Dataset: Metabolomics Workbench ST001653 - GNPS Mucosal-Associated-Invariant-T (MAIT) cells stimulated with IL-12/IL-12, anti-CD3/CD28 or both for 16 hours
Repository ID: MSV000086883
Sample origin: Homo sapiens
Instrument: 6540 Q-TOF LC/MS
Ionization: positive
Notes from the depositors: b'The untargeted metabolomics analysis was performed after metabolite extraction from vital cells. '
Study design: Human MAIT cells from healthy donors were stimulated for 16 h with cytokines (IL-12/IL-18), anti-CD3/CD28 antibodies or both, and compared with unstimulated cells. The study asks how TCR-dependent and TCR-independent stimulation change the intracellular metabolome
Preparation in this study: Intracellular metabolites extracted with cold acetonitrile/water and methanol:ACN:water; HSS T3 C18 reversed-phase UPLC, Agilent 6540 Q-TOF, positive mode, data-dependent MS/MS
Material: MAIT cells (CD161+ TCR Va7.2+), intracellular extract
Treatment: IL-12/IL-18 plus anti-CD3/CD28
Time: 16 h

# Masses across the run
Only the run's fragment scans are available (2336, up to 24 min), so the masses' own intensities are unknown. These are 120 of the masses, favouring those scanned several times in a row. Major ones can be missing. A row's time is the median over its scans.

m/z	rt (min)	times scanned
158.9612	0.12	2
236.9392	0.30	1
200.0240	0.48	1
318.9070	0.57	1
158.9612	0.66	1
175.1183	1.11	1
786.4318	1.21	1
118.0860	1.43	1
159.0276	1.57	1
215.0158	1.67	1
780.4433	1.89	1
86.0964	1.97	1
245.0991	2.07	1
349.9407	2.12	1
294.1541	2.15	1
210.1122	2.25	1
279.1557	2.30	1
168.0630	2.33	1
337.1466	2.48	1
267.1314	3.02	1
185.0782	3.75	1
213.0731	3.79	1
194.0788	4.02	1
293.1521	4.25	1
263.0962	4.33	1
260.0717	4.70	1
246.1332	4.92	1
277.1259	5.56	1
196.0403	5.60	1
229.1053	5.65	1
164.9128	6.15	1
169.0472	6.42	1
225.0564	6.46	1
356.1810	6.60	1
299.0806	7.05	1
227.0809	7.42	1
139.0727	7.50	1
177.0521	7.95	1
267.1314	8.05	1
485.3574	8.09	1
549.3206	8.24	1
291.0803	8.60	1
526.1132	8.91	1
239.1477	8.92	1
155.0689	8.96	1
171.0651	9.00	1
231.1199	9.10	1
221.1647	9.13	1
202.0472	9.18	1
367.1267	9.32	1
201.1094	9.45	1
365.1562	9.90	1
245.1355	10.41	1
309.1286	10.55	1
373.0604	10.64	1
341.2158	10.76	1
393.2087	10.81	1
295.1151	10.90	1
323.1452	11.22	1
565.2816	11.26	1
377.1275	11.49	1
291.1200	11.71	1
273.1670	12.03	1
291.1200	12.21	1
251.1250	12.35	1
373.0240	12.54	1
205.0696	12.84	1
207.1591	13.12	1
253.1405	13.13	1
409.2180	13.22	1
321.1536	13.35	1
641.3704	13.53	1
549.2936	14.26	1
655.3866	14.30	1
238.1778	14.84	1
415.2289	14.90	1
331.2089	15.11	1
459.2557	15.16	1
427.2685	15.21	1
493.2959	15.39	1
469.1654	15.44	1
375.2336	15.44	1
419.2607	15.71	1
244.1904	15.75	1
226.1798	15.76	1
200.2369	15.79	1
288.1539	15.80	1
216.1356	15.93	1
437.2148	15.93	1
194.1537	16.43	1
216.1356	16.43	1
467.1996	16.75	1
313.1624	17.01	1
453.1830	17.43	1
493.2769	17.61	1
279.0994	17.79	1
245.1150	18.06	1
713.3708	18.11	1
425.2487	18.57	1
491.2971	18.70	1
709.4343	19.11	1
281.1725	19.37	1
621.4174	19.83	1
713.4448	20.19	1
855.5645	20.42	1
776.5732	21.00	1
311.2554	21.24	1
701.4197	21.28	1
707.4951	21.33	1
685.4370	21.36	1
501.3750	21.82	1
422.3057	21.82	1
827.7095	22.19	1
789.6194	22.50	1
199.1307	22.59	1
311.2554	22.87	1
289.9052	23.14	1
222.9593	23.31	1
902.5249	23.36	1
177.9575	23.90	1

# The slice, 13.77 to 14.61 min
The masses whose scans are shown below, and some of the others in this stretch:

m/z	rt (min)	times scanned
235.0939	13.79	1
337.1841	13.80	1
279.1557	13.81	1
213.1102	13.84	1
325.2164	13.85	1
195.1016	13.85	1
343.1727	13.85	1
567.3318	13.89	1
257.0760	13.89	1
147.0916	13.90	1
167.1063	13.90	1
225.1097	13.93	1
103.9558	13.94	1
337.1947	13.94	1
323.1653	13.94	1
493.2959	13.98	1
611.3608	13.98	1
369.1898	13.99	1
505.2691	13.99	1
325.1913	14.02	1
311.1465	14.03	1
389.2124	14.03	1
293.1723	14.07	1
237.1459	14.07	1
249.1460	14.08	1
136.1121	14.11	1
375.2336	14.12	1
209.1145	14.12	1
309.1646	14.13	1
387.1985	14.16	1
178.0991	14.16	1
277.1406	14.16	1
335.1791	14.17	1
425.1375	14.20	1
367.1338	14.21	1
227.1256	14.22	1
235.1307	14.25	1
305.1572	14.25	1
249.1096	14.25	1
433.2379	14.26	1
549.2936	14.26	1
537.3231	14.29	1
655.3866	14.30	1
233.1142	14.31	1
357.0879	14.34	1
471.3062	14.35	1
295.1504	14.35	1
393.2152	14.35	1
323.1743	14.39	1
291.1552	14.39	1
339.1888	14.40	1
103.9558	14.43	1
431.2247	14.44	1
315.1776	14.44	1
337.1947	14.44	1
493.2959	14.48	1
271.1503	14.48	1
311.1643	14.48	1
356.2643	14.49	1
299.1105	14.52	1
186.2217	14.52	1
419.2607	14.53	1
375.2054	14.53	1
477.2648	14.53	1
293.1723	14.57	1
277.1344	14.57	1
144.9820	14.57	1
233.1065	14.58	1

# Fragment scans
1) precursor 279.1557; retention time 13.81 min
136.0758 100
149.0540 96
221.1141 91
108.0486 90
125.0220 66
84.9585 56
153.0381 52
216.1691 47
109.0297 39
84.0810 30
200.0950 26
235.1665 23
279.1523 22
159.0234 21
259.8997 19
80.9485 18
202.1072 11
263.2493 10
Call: Precursor loses CO2 to 235.1665. Low-mass fragments fit 84.0810 C5H10N+. Commonly read as 84.0810 (lysine or pipecolate immonium), though other structures fit.

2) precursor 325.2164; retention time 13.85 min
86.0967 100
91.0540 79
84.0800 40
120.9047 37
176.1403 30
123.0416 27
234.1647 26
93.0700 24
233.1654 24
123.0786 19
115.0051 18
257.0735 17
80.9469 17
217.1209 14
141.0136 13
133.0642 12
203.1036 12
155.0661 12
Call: Low-mass fragments fit 93.0700 C7H9+, 91.0540 C7H7+, 86.0967 C5H12N+, 84.0800 C5H10N+. Commonly read as 91.0540 (benzyl or tropylium), 86.0967 (leucine or isoleucine immonium), 84.0800 (lysine or pipecolate immonium), though other structures fit.

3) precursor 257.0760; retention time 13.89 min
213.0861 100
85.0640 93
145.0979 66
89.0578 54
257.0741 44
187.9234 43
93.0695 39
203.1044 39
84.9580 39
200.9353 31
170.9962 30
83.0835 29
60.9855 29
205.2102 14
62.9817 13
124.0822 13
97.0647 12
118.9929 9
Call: Ranked ion formulas (unconfirmed): C10H13N2O6+ 0.12. Precursor loses CO2 to 213.0861.

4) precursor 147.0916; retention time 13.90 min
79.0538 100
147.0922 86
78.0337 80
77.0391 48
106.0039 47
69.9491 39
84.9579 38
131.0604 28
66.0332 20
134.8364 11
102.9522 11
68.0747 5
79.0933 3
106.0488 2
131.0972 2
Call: Likely formula C9H10N2 ([M+H]+, ion C9H11N2+).
Candidates for C9H10N2 [M+H]+, with the chance of each:
Dimethylbenzimidazole, Cc1cc2nc[nH]c2cc1C: 24%
Cc1ccc2c(n1)NCC=C2 (in silico): 10%
3,4-Dimethylpyrrolo[1,2-a]pyrazine, Cc1ncc2cccn2c1C: 6%
none of these: 60%
Peak assignments:
66.0332 C4H4N+
77.0391 C6H5+
78.0337 C5H4N+
79.0538 C6H7+
131.0604 C8H7N2+
147.0922 C9H11N2+ (precursor)

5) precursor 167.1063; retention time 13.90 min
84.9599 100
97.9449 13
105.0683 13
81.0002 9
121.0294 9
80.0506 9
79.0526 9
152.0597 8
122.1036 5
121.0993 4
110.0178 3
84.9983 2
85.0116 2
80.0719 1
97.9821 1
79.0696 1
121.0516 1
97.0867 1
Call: Ion formula probably C10H15O2+. Much of the strong signal is not assigned to this ion.

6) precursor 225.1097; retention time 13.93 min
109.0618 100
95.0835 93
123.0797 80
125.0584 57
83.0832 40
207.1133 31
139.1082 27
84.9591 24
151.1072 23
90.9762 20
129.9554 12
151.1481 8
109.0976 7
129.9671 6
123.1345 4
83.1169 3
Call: Ion formula probably C10H18NaO4+.
Peak assignments:
109.0618 C5H10NaO+
123.0797 C8H11O+

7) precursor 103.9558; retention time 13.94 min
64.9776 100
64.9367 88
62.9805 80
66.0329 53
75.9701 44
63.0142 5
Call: Reads as inorganic or metal-containing ion.

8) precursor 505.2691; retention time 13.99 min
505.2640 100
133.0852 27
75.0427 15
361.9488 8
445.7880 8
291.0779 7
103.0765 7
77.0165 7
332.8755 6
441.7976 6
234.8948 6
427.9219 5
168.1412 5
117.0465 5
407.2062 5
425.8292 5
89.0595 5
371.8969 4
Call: Low-mass fragments fit 89.0595 C4H9O2+. Commonly read as 89.0595 (polyethylene glycol unit), though other structures fit.

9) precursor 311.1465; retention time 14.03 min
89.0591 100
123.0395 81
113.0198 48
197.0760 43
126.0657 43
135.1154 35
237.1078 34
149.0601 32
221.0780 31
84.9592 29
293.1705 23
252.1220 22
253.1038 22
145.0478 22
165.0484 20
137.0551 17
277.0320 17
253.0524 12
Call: Ion formula probably C14H24NaO6+. This scan alone may not settle the call.

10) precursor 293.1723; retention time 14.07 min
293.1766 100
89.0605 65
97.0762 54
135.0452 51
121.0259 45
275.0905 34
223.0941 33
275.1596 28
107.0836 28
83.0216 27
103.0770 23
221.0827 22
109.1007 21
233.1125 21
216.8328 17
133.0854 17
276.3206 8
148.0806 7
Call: Low-mass fragments fit 109.1007 C8H13+, 97.0762 C5H9N2+, 89.0605 C4H9O2+. Commonly read as 89.0605 (polyethylene glycol unit), though other structures fit.

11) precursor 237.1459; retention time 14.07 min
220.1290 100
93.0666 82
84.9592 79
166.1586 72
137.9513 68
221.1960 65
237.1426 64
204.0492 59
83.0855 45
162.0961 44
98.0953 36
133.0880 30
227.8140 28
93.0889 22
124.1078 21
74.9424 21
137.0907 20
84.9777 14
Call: Low-mass fragments fit 83.0855 C6H11+.

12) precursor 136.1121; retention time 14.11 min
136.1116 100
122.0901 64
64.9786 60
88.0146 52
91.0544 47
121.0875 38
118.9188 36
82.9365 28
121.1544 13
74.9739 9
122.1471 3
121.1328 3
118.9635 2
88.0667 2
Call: Ion formula probably C9H14N+. Much of the strong signal is not assigned to this ion.

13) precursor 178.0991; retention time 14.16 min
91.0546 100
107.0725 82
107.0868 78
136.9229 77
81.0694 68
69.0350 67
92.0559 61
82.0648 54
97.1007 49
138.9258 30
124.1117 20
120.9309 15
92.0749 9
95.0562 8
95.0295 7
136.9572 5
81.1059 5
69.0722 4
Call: Low-mass fragments fit 97.1007 C7H13+, 91.0546 C7H7+, 82.0648 C5H8N+. Commonly read as 91.0546 (benzyl or tropylium), though other structures fit.

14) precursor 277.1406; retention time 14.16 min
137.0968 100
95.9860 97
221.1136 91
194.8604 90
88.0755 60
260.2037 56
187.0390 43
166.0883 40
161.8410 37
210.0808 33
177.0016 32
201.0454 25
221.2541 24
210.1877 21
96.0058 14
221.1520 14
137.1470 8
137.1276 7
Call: Low-mass fragments fit 137.0968 C9H13O+, 88.0755 C4H10NO+.

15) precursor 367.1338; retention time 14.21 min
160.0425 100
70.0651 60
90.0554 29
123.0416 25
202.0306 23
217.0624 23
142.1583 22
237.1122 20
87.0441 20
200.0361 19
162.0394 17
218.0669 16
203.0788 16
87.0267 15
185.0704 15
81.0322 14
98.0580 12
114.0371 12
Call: Low-mass fragments fit 142.1583 C9H20N+, 90.0554 C3H8NO2+, 87.0441 C4H7O2+, 70.0651 C4H8N+. Commonly read as 70.0651 (proline immonium), though other structures fit.

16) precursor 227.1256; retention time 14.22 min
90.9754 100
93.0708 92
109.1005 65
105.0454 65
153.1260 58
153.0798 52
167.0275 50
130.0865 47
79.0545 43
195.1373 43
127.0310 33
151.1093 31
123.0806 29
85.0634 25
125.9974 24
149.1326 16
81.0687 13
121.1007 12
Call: Ion formula probably C10H20NaO4+. The call may need more than this one scan.

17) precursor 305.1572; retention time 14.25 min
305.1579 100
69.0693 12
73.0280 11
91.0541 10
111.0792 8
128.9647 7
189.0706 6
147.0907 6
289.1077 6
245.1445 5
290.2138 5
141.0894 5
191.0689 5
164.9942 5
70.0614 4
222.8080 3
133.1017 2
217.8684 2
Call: Low-mass fragments fit 147.0907 C9H11N2+, 133.1017 C10H13+, 91.0541 C7H7+, 73.0280 C3H5O2+, 69.0693 C5H9+. Commonly read as 91.0541 (benzyl or tropylium), though other structures fit.

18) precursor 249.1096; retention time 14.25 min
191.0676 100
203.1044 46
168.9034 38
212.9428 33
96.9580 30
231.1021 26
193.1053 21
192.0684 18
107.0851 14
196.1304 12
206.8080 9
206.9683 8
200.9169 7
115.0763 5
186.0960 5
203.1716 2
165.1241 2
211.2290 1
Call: Ion formula probably C12H18NaO4+.

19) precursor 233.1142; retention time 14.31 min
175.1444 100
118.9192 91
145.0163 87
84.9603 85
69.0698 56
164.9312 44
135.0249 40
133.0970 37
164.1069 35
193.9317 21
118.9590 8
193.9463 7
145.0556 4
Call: Low-mass fragments fit 133.0970 C5H13N2O2+, 69.0698 C5H9+.

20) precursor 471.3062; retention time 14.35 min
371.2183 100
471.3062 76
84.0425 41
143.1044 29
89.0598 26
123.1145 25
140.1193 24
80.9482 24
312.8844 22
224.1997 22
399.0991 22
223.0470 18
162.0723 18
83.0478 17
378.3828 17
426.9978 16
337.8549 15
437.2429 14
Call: Low-mass fragments fit 89.0598 C4H9O2+. Commonly read as 89.0598 (polyethylene glycol unit), though other structures fit.

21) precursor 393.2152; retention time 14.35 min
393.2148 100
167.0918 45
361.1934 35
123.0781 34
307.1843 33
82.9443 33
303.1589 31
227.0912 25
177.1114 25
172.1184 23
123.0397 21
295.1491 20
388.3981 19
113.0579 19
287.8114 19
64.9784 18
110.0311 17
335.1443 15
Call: Low-mass fragments fit 172.1184 C6H14N5O+.

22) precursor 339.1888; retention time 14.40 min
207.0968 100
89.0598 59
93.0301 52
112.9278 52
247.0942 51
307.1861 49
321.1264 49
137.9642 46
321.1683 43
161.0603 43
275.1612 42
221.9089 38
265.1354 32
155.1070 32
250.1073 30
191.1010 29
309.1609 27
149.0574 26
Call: Low-mass fragments fit 155.1070 C9H15O2+, 89.0598 C4H9O2+. Commonly read as 89.0598 (polyethylene glycol unit), though other structures fit.

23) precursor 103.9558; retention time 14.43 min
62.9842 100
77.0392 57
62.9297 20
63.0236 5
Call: Reads as inorganic or metal-containing ion. This scan alone may not settle the call.

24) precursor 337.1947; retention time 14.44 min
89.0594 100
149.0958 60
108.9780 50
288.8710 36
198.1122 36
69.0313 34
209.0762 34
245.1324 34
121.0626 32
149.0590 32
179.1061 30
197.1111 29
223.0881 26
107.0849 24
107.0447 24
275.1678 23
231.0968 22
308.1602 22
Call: Low-mass fragments fit 107.0849 C8H11+, 89.0594 C4H9O2+. Commonly read as 89.0594 (polyethylene glycol unit), though other structures fit.

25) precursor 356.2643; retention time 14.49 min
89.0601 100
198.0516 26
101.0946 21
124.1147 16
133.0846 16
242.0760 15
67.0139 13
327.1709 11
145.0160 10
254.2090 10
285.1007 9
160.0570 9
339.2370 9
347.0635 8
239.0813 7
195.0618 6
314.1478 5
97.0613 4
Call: Ion formula probably C16H38NO7+. This scan alone may not settle the call.

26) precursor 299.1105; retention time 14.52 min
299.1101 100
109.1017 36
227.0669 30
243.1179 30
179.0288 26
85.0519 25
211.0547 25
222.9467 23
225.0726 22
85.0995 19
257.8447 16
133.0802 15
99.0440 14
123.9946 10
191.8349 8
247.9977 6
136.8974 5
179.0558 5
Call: [M+Na]+ of C12H20O7, probably Triethyl citrate, CCOC(=O)CC(O)(CC(=O)OCC)C(=O)OCC.

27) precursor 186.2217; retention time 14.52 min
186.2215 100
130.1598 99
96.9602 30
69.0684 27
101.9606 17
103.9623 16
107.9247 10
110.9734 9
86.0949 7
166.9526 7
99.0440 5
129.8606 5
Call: The ion is C12H28N+. Likely class: Organonitrogen compounds.
Peak assignments:
130.1598 C8H20N+
186.2215 C12H28N+ (precursor)

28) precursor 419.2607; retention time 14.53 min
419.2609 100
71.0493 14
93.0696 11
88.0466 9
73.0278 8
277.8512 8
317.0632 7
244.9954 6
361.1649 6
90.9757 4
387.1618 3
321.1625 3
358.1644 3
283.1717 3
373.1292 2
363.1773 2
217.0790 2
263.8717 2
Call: Low-mass fragments fit 93.0696 C7H9+, 73.0278 C3H5O2+, 71.0493 C4H7O+.

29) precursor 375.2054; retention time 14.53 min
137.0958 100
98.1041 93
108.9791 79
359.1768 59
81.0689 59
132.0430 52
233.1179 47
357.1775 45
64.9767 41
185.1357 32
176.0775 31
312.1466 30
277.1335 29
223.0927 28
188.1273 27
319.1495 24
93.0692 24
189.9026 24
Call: Low-mass fragments fit 93.0692 C7H9+, 81.0689 C6H9+.

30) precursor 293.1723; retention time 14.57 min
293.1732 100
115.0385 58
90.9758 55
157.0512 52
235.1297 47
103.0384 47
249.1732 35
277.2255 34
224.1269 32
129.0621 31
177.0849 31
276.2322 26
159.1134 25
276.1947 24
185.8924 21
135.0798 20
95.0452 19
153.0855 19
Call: Low-mass fragments fit 115.0385 C5H7O3+, 103.0384 C4H7O3+.

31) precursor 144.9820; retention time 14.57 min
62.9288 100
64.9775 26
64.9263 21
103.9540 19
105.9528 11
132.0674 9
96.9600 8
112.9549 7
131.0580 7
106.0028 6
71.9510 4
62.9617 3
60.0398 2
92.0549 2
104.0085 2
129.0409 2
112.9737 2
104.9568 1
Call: Reads as inorganic or metal-containing ion.

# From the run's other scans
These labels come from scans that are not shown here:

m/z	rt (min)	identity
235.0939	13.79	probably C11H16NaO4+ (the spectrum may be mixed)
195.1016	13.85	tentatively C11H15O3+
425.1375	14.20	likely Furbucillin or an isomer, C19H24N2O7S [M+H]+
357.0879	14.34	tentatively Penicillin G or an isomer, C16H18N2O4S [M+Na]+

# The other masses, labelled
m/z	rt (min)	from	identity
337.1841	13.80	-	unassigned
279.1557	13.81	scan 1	unassigned
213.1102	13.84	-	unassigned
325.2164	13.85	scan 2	unassigned
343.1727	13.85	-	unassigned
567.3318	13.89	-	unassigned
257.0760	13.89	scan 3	unassigned
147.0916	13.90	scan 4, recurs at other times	probably C9H10N2 [M+H]+ (perhaps background, or a peak's tail)
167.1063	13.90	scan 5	tentatively C10H15O2+ (the spectrum may be mixed)
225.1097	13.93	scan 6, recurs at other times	tentatively C10H18NaO4+ (perhaps background, or a peak's tail)
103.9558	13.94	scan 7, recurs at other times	probably an inorganic or metal-containing ion (perhaps background, or a peak's tail)
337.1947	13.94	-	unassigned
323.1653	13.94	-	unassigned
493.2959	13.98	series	probably an ethoxylated polymer, in a series with steps of C2H4O
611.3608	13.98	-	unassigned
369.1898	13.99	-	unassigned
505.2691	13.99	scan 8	unassigned
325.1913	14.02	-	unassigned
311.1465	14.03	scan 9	tentatively C14H24NaO6+
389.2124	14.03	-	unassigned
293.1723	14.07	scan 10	unassigned
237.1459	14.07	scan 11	unassigned
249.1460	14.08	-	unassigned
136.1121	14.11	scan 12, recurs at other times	tentatively C9H14N+ (the spectrum may be mixed) (perhaps background, or a peak's tail)
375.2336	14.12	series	probably an ethoxylated polymer, in a series with steps of C2H4O
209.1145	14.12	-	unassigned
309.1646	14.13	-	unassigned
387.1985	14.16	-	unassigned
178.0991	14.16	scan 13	unassigned
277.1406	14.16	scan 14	unassigned
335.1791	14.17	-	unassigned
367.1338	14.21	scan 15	unassigned
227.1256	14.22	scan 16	tentatively C10H20NaO4+
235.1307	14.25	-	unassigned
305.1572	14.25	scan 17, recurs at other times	unassigned (perhaps background, or a peak's tail)
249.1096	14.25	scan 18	tentatively C12H18NaO4+
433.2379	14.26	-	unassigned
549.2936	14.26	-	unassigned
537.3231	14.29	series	probably an ethoxylated polymer, in a series with steps of C2H4O
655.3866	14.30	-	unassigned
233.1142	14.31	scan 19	unassigned
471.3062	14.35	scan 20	unassigned
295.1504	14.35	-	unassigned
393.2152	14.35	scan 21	unassigned
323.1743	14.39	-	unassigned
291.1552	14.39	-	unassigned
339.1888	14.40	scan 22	unassigned
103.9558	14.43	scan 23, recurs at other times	probably an inorganic or metal-containing ion (perhaps background, or a peak's tail)
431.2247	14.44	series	probably an ethoxylated polymer, in a series with steps of C2H4O
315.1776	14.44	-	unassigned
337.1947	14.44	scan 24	unassigned
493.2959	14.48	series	probably an ethoxylated polymer, in a series with steps of C2H4O
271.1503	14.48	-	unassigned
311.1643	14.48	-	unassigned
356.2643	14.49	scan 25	tentatively C16H38NO7+
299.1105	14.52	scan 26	likely Triethyl citrate, C12H20O7 [M+Na]+, usually a lab contaminant
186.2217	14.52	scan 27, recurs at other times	C12H28N+ (perhaps background, or a peak's tail)
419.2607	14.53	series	probably an ethoxylated polymer, in a series with steps of C2H4O
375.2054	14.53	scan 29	unassigned
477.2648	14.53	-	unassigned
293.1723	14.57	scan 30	unassigned
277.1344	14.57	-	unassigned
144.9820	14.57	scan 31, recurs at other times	probably an inorganic or metal-containing ion (perhaps background, or a peak's tail)
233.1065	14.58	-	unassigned